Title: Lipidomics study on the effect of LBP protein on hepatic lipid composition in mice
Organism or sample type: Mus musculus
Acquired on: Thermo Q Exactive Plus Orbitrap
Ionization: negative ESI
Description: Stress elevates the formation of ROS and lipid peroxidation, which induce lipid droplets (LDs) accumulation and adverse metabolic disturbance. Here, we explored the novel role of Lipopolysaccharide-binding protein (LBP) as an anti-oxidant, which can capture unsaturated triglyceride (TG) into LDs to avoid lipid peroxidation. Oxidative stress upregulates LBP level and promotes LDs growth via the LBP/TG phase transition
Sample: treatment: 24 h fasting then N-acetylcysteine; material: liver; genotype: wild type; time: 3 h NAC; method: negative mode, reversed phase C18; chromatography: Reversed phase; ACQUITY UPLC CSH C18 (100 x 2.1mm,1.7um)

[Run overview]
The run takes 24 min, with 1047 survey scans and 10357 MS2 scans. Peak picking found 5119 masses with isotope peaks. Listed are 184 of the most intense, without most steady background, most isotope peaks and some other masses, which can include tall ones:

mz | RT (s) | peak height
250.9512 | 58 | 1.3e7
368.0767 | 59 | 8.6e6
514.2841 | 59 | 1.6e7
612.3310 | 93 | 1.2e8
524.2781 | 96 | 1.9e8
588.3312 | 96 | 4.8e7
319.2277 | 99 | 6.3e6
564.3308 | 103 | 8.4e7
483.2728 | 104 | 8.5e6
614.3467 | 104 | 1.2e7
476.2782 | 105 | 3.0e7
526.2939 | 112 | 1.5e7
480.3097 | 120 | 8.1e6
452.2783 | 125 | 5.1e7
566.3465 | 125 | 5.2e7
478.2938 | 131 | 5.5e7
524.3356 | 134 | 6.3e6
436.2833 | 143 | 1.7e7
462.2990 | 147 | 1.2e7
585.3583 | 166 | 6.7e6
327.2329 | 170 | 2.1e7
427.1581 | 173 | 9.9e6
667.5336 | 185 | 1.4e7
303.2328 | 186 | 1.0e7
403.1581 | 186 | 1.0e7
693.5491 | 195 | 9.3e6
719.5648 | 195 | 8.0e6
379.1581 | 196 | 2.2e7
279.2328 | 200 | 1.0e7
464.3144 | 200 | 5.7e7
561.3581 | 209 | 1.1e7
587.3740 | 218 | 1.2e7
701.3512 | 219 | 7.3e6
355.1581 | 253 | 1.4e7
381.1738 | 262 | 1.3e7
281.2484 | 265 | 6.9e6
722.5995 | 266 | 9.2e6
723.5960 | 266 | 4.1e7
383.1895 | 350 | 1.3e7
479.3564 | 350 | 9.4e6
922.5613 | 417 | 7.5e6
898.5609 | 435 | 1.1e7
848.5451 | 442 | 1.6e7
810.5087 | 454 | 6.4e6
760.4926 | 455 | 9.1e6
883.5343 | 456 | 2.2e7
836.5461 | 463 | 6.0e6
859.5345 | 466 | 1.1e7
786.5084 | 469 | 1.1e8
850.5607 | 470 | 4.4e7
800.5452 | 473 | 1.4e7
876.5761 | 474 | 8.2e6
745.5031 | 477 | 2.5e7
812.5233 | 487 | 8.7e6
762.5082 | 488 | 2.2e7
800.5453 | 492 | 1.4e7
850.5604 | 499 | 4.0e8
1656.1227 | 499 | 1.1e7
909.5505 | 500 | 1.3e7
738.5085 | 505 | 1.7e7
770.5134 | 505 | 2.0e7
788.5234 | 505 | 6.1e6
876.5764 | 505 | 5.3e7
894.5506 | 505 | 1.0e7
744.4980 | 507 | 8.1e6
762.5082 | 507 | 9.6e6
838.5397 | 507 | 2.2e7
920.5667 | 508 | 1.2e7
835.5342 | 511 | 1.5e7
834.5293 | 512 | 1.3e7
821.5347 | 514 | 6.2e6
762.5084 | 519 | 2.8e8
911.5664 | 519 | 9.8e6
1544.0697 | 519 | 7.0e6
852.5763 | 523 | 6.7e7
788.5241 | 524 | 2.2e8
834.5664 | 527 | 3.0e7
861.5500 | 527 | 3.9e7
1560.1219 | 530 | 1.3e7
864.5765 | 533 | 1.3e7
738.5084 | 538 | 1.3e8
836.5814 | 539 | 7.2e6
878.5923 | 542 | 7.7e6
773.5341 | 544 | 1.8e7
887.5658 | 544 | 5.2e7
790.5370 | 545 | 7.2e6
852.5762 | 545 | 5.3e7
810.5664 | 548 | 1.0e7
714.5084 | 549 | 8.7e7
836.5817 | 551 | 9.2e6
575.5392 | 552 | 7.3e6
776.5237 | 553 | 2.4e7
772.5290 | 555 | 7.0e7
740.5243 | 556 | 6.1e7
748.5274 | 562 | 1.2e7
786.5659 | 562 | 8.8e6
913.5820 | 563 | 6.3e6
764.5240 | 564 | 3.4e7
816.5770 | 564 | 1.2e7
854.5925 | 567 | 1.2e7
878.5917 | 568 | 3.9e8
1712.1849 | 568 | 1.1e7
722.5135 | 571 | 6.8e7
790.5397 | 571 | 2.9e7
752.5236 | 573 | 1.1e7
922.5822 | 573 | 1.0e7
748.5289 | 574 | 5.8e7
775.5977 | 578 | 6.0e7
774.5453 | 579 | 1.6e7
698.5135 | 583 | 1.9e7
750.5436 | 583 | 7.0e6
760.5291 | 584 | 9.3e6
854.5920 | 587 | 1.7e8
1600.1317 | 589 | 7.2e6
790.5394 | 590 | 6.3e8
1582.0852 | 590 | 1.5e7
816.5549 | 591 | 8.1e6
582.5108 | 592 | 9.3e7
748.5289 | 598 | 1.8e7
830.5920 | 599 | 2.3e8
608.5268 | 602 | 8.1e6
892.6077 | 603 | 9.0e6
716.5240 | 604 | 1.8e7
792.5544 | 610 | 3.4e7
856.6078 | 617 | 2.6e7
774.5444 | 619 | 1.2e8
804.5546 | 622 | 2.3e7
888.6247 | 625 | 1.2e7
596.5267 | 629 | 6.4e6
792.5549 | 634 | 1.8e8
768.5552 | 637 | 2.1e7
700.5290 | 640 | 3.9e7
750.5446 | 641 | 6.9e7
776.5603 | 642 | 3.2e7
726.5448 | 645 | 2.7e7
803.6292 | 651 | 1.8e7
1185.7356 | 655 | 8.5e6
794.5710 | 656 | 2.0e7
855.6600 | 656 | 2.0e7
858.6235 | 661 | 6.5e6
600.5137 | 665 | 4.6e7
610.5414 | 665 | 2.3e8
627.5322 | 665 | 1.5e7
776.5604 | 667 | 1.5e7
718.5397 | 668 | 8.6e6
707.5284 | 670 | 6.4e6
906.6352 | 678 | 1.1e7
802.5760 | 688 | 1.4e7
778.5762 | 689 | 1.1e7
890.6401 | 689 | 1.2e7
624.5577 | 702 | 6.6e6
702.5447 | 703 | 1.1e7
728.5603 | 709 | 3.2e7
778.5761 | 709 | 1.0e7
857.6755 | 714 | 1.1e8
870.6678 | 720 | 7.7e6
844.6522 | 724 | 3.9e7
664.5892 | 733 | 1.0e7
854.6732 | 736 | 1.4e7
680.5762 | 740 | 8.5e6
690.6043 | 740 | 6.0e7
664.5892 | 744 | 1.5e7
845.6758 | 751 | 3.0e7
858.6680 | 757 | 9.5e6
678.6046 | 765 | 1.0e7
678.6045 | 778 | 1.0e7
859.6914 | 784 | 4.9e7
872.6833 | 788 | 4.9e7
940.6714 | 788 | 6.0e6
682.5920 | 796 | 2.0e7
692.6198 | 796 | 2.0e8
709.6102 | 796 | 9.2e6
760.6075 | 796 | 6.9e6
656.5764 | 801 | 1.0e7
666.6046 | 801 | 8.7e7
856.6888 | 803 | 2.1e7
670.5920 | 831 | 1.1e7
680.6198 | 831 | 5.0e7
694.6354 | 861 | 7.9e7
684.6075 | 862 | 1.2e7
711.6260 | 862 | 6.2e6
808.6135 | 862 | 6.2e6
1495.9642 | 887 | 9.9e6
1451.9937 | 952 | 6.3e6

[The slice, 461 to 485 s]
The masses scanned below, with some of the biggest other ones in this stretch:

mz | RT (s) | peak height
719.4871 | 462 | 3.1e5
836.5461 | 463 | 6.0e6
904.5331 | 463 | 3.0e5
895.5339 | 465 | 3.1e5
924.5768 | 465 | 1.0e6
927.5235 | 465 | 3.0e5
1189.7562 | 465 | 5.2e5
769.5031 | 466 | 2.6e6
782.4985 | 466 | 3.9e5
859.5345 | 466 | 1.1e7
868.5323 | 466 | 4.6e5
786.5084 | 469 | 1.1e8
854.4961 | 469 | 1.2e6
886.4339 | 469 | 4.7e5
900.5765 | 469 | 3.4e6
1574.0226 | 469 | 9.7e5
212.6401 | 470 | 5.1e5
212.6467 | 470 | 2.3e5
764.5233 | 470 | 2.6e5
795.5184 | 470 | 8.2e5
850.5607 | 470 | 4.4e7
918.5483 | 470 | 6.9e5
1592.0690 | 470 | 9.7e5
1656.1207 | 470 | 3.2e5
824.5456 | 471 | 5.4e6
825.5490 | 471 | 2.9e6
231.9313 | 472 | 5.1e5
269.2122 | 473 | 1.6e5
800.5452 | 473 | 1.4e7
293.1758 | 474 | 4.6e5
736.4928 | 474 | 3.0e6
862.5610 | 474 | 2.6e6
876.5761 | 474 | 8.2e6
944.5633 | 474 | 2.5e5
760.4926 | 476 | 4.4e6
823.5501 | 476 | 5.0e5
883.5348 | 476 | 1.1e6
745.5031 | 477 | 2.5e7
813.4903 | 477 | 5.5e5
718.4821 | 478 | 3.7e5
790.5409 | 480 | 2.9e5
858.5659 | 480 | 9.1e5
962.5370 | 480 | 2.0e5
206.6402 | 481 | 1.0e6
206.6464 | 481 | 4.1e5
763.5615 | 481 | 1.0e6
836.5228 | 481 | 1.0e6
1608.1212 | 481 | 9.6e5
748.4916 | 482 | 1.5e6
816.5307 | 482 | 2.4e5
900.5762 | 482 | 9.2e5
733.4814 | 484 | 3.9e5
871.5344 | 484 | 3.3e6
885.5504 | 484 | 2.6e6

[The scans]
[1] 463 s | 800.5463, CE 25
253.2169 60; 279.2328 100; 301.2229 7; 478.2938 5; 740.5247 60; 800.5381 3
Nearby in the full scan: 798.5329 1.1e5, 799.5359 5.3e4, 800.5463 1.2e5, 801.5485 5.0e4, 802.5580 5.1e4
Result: phosphatidylcholine; PC 16:1_18:2; C42H78NO8P; [M+HCOO]-.
Assigned peaks:
- 253.2169 = C16H29O2-
- 279.2328 = C18H31O2-
- 478.2938 = C23H45NO7P-
- 740.5247 = C41H75NO8P- loss of C2H4O2
- 800.5381 = C43H79NO10P- precursor

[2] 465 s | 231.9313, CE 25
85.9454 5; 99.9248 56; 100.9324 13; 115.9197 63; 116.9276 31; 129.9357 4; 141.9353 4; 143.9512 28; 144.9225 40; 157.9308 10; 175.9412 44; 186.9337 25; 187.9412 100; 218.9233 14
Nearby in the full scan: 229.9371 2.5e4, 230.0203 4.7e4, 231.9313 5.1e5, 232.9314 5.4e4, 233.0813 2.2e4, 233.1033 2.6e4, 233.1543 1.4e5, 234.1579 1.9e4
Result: Reads as inorganic or metal-containing ion.

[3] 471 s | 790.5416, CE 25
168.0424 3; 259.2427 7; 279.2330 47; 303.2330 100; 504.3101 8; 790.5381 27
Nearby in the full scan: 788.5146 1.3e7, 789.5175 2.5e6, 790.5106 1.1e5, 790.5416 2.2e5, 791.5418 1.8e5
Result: Ion C45H77NO8P-, likely [M-H]- of C45H78NO8P; structure open. Likely class: Glycerophospholipids.
Assigned peaks:
- 259.2427 = C19H31-
- 279.2330 = C18H31O2-
- 303.2330 = C20H31O2-
- 504.3101 = C25H47NO7P-
- 790.5381 = C45H77NO8P- precursor

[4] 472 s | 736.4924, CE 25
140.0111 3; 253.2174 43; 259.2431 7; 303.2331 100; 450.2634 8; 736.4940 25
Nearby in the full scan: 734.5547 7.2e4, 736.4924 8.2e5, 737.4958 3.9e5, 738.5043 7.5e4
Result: Fragments are those of a phosphatidylethanolamine. Mass fits PE 16:1_20:4, C41H72NO8P, as [M-H]-.
Assigned peaks:
- 253.2174 = C16H29O2-
- 259.2431 = C19H31-
- 303.2331 = C20H31O2-
- 450.2634 = C21H41NO7P-
- 736.4940 = C41H71NO8P- precursor

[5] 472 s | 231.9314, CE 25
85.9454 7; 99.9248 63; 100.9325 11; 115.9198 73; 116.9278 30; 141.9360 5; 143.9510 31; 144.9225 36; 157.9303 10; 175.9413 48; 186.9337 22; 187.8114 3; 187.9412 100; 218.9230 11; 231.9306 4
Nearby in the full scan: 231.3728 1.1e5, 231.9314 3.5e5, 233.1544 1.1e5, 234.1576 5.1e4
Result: Reads as inorganic or metal-containing ion.

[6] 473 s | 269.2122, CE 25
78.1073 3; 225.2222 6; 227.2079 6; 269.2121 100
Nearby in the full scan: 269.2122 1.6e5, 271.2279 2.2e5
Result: Ion formula probably C16H29O3-.

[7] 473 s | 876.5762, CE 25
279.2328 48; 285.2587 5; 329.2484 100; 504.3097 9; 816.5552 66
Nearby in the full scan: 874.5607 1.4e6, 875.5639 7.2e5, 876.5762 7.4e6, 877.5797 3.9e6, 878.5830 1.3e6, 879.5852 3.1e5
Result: Fragments are those of a phosphatidylcholine. Mass fits PC 18:2_22:5, C48H82NO8P, as [M+HCOO]-.
Assigned peaks:
- 279.2328 = C18H31O2-
- 285.2587 = C21H33-
- 329.2484 = C22H33O2-
- 504.3097 = C25H47NO7P-
- 816.5552 = C47H79NO8P- loss of C2H4O2

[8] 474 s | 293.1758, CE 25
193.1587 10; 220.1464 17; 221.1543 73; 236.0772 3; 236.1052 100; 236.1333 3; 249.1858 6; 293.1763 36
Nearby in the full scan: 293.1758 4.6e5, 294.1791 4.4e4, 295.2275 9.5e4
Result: The ion is C17H25O4-.
Assigned peaks:
- 193.1587 = C13H21O- loss of C4H4O3
- 220.1464 = C14H20O2-•
- 221.1543 = C14H21O2- loss of C3H4O2
- 236.1052 = C13H16O4-•
- 249.1858 = C16H25O2- loss of CO2
- 293.1763 = C17H25O4- precursor

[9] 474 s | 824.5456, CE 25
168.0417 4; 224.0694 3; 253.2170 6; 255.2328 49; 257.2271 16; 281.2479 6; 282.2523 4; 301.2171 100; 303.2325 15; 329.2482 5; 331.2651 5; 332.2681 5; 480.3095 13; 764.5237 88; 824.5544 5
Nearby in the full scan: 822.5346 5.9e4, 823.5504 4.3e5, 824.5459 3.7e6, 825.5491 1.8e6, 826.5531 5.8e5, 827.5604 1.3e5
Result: Lipid: PC 16:0_20:5 (C44H78NO8P, [M+HCOO]-).
Assigned peaks:
- 253.2170 = C16H29O2-
- 255.2328 = C16H31O2-
- 257.2271 = C19H29-
- 281.2479 = C18H33O2-
- 301.2171 = C20H29O2-
- 303.2325 = C20H31O2-
- 329.2482 = C22H33O2-
- 480.3095 = C23H47NO7P-
- 764.5237 = C43H75NO8P- loss of C2H4O2

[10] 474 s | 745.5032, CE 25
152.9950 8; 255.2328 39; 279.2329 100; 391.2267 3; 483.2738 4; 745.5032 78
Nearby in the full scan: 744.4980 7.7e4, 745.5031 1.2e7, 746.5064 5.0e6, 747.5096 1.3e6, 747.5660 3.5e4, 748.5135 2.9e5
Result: Lipid: PG 16:0_18:2 (C40H75O10P, [M-H]-). Chain lengths come from the fragments; sn-positions and double-bond positions are open.
Assigned peaks:
- 152.9950 = C3H6O5P-
- 255.2328 = C16H31O2-
- 279.2329 = C18H31O2-
- 483.2738 = C22H44O9P-
- 745.5032 = C40H74O10P- precursor

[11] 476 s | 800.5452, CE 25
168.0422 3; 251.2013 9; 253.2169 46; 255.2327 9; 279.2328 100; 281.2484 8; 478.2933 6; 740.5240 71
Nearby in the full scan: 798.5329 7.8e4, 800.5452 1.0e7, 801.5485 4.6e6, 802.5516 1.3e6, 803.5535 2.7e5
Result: The fragments point to phosphatidylcholine: PC 16:1_18:2, C42H78NO8P, [M+HCOO]-.
Assigned peaks:
- 251.2013 = C16H27O2-
- 253.2169 = C16H29O2-
- 255.2327 = C16H31O2-
- 279.2328 = C18H31O2-
- 281.2484 = C18H33O2-
- 478.2933 = C23H45NO7P-
- 740.5240 = C41H75NO8P- loss of C2H4O2

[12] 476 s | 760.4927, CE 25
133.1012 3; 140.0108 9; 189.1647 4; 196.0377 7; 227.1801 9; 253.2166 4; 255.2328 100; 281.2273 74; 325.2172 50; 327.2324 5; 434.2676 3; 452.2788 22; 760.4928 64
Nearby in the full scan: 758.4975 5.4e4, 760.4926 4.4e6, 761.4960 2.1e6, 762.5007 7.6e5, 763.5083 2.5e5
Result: The ion is C43H71NO8P-.
Assigned peaks:
- 140.0108 = C2H7NO4P-
- 196.0377 = C5H11NO5P-
- 227.1801 = C17H23-
- 255.2328 = C16H31O2-
- 281.2273 = C21H29-
- 325.2172 = C22H29O2-
- 327.2324 = C22H31O2-
- 452.2788 = C21H43NO7P-
- 760.4928 = C43H71NO8P- precursor

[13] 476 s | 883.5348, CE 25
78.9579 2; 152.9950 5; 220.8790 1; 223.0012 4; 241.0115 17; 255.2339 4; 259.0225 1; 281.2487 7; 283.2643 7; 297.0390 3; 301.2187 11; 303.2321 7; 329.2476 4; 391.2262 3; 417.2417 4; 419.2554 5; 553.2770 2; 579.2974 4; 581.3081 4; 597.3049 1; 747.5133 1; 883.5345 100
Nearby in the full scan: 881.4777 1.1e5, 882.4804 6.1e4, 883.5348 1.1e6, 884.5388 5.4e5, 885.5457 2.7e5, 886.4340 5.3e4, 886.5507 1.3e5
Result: phosphatidylinositol; PI 38:5; C47H81O13P; [M-H]-.
Assigned peaks:
- 152.9950 = C3H6O5P-
- 223.0012 = C6H8O7P-
- 241.0115 = C6H10O8P-
- 259.0225 = C6H12O9P-
- 281.2487 = C18H33O2-
- 283.2643 = C18H35O2-
- 303.2321 = C20H31O2-
- 329.2476 = C22H33O2-
- 391.2262 = C19H36O6P-
- 417.2417 = C21H38O6P-
- 419.2554 = C21H40O6P-
- 553.2770 = C25H46O11P-
- 581.3081 = C27H50O11P-
- 597.3049 = C27H50O12P-
- 883.5345 = C47H80O13P- precursor

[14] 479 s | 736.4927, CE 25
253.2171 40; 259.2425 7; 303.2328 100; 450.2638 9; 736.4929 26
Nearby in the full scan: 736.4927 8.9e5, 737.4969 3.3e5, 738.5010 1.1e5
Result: [M-H]- of PE 16:1_20:4, C41H72NO8P (rule-based lipid annotation).
Assigned peaks:
- 253.2171 = C16H29O2-
- 259.2425 = C19H31-
- 303.2328 = C20H31O2-
- 736.4929 = C41H71NO8P- precursor

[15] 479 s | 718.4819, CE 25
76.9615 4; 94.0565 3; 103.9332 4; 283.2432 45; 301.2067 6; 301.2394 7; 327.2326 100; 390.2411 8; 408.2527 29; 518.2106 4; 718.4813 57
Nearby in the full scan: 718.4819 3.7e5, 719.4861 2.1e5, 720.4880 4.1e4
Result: [M-H]- of PE O-36:7, C41H70NO7P.
Assigned peaks:
- 283.2432 = C21H31-
- 327.2326 = C22H31O2-
- 390.2411 = C19H37NO5P-
- 408.2527 = C19H39NO6P-
- 718.4813 = C41H69NO7P- precursor

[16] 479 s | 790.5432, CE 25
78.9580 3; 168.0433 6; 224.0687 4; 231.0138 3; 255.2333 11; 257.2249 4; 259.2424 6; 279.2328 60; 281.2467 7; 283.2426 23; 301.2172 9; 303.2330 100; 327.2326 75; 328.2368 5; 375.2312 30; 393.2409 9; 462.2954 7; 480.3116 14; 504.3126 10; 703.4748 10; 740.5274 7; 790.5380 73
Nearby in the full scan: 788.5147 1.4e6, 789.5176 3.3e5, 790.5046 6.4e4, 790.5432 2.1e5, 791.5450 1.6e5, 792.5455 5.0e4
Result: Ion C45H77NO8P-, likely [M-H]- of C45H78NO8P; structure open. Likely class: Glycerophospholipids.
Assigned peaks:
- 168.0433 = C4H11NO4P-
- 224.0687 = C7H15NO5P-
- 255.2333 = C16H31O2-
- 259.2424 = C19H31-
- 279.2328 = C18H31O2-
- 283.2426 = C21H31-
- 301.2172 = C20H29O2-
- 303.2330 = C20H31O2-
- 327.2326 = C22H31O2-
- 375.2312 = C19H36O5P-
- 393.2409 = C19H38O6P-
- 480.3116 = C30H42NO4-
- 790.5380 = C45H77NO8P- precursor

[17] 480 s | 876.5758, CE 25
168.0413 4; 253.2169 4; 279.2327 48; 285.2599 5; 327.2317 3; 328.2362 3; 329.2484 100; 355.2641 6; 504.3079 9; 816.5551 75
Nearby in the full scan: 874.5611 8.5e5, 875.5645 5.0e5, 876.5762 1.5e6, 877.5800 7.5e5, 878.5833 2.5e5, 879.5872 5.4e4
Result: Lipid: PC 18:2_22:5 (C48H82NO8P, [M+HCOO]-).
Assigned peaks:
- 253.2169 = C16H29O2-
- 279.2327 = C18H31O2-
- 329.2484 = C22H33O2-
- 355.2641 = C24H35O2-
- 504.3079 = C25H47NO7P-
- 816.5551 = C47H79NO8P- loss of C2H4O2

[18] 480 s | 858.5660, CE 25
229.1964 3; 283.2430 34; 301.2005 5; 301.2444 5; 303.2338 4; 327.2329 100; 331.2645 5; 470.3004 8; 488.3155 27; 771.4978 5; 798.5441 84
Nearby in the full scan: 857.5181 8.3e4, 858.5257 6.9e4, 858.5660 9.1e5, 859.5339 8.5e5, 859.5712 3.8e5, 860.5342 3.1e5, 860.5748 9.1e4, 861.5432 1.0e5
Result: Tentatively the lipid PC O-40:9 (C48H80NO7P, [M+HCOO]-).
Assigned peaks:
- 283.2430 = C21H31-
- 327.2329 = C22H31O2-
- 331.2645 = C22H35O2-
- 771.4978 = C45H72O8P- loss of C4H9NO
- 798.5441 = C47H77NO7P- loss of C2H4O2

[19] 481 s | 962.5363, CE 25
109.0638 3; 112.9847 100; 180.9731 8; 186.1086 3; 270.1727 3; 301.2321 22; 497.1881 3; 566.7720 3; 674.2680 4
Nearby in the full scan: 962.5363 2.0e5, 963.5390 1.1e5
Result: Ion formula probably C49H80F3NO12P-. This ion alone may not settle the call.

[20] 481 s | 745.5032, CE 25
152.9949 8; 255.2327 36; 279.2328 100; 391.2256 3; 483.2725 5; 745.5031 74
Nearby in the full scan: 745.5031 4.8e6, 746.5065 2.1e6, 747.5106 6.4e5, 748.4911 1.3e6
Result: phosphatidylglycerol (or its isomer BMP); PG 16:0_18:2; C40H75O10P; [M-H]-.
Assigned peaks:
- 152.9949 = C3H6O5P-
- 255.2327 = C16H31O2-
- 279.2328 = C18H31O2-
- 483.2725 = C22H44O9P-
- 745.5031 = C40H74O10P- precursor

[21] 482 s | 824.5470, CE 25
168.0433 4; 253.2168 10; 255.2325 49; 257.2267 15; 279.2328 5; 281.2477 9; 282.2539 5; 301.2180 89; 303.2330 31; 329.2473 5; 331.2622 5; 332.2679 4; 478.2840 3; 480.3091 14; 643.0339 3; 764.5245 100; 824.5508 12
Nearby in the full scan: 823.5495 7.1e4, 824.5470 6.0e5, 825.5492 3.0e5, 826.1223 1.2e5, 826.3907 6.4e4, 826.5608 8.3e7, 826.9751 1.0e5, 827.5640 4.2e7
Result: [M+HCOO]- of PC 16:0_20:5, C44H78NO8P (rule-based lipid annotation).
Assigned peaks:
- 168.0433 = C4H11NO4P-
- 253.2168 = C16H29O2-
- 255.2325 = C16H31O2-
- 257.2267 = C19H29-
- 279.2328 = C18H31O2-
- 281.2477 = C18H33O2-
- 301.2180 = C20H29O2-
- 303.2330 = C20H31O2-
- 329.2473 = C22H33O2-
- 480.3091 = C23H47NO7P-
- 764.5245 = C43H75NO8P- loss of C2H4O2
- 824.5508 = C45H79NO10P- precursor

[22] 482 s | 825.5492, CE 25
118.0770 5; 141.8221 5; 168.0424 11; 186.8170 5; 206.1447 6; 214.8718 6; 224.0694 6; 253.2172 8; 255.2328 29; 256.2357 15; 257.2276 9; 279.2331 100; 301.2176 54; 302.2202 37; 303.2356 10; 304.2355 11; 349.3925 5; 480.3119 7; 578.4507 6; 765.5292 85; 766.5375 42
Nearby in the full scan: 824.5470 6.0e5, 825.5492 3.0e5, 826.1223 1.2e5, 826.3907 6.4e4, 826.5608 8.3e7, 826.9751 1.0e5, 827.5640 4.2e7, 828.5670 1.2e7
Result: Likely the lipid PC 36:5 (C44H78NO8P, [M+HCOO]-). The selected precursor is its M+1 isotope peak.

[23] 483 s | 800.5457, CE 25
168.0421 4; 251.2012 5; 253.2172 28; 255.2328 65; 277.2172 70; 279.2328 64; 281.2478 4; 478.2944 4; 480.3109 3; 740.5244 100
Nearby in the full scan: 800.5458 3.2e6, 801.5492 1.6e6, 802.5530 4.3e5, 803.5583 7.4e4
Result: phosphatidylcholine; PC 34:3; C42H78NO8P; [M+HCOO]-.
Assigned peaks:
- 168.0421 = C4H11NO4P-
- 251.2012 = C16H27O2-
- 253.2172 = C16H29O2-
- 255.2328 = C16H31O2-
- 277.2172 = C18H29O2-
- 279.2328 = C18H31O2-
- 740.5244 = C41H75NO8P- loss of C2H4O2

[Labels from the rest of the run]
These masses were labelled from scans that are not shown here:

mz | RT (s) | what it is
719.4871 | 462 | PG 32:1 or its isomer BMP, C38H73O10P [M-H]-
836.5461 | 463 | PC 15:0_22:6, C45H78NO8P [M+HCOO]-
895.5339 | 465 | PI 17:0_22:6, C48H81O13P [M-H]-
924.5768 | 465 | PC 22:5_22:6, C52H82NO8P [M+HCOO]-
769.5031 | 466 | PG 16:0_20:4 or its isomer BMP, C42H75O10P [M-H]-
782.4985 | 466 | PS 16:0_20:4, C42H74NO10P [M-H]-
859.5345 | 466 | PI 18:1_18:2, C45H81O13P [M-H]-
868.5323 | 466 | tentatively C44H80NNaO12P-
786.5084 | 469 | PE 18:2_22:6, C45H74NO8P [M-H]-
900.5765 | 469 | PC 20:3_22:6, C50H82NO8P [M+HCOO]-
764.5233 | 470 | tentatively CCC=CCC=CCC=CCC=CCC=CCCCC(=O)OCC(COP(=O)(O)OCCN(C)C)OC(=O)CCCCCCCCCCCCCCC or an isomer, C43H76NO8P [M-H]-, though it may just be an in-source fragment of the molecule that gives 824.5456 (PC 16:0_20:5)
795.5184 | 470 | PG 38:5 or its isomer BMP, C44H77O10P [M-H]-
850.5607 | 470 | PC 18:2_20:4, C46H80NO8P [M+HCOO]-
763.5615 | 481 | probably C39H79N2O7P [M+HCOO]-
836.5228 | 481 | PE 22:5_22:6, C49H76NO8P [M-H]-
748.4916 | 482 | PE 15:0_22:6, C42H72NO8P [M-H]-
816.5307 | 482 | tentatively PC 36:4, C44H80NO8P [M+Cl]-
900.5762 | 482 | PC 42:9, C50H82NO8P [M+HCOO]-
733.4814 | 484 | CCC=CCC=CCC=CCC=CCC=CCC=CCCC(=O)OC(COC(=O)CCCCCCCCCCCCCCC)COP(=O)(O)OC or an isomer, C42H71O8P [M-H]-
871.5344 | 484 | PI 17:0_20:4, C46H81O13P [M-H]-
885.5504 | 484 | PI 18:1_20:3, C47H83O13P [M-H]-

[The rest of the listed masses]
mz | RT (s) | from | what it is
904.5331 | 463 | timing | probably [M+HCOO+HCOONa]- of the molecule that gives 836.5461 (PC 15:0_22:6)
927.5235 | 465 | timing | probably [M-H+HCOONa]- of the molecule that gives 859.5345 (PI 18:1_18:2)
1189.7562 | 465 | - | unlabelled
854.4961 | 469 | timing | probably [M-H+HCOONa]- of the molecule that gives 786.5084 (PE 18:2_22:6)
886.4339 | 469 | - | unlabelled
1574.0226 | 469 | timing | probably [2M-H]- of the molecule that gives 786.5084 (PE 18:2_22:6)
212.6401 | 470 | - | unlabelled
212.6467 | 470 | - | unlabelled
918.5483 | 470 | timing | probably [M+HCOO+HCOONa]- of the molecule that gives 850.5607 (PC 18:2_20:4)
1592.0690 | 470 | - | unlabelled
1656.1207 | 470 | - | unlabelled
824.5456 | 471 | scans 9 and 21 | PC 16:0_20:5, C44H78NO8P [M+HCOO]-
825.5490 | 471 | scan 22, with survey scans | probably an isotope peak of 824.5456
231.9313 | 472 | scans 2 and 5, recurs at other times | probably an inorganic or metal-containing ion (perhaps background, or a peak's tail)
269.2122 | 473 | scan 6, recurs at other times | tentatively C16H29O3- (perhaps background, or a peak's tail)
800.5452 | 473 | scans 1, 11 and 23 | PC 16:1_18:2, C42H78NO8P [M+HCOO]-
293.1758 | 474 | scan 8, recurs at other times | C17H25O4- (perhaps background, or a peak's tail)
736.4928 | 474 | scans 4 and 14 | PE 16:1_20:4, C41H72NO8P [M-H]-
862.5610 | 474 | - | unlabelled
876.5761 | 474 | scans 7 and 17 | PC 18:2_22:5, C48H82NO8P [M+HCOO]-
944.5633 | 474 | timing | probably [M+HCOO+HCOONa]- of the molecule that gives 876.5761 (PC 18:2_22:5)
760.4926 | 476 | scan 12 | C43H71NO8P-
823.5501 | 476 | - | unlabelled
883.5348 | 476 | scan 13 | PI 38:5, C47H81O13P [M-H]-
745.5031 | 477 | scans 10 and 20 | PG 16:0_18:2 or its isomer BMP, C40H75O10P [M-H]-
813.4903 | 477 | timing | probably [M-H+HCOONa]- of the molecule that gives 745.5031 (PG 16:0_18:2 or its isomer BMP)
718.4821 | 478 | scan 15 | PE O-36:7, C41H70NO7P [M-H]-
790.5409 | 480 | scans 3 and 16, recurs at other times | probably C45H78NO8P [M-H]- (perhaps background, or a peak's tail)
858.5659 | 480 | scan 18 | tentatively PC O-40:9, C48H80NO7P [M+HCOO]-
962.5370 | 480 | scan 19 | tentatively C49H80F3NO12P-
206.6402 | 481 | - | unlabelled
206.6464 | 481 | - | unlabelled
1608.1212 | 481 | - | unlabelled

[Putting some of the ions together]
- At 463 s, 2 masses probably come from one molecule, PC 15:0_22:6 (C45H78NO8P): 836.5461 [M+HCOO]- and 904.5331 [M+HCOO+HCOONa]-.
- At 466 s, 2 masses probably come from one molecule, PI 18:1_18:2 (C45H81O13P): 859.5345 [M-H]- and 927.5235 [M-H+HCOONa]-.
- At 469 s, 3 masses probably come from one molecule, PE 18:2_22:6 (C45H74NO8P): 786.5084 [M-H]-, 854.4961 [M-H+HCOONa]- and 1574.0226 [2M-H]-.
- At 470 s, 2 masses probably come from one molecule, PC 18:2_20:4 (C46H80NO8P): 850.5607 [M+HCOO]- and 918.5483 [M+HCOO+HCOONa]-.
- At 474 s, 2 masses probably come from one molecule, PC 18:2_22:5 (C48H82NO8P): 876.5761 [M+HCOO]- and 944.5633 [M+HCOO+HCOONa]-.
- At 477 s, 2 masses probably come from one molecule, PG 16:0_18:2 or its isomer BMP (C40H75O10P): 745.5031 [M-H]- and 813.4903 [M-H+HCOONa]-.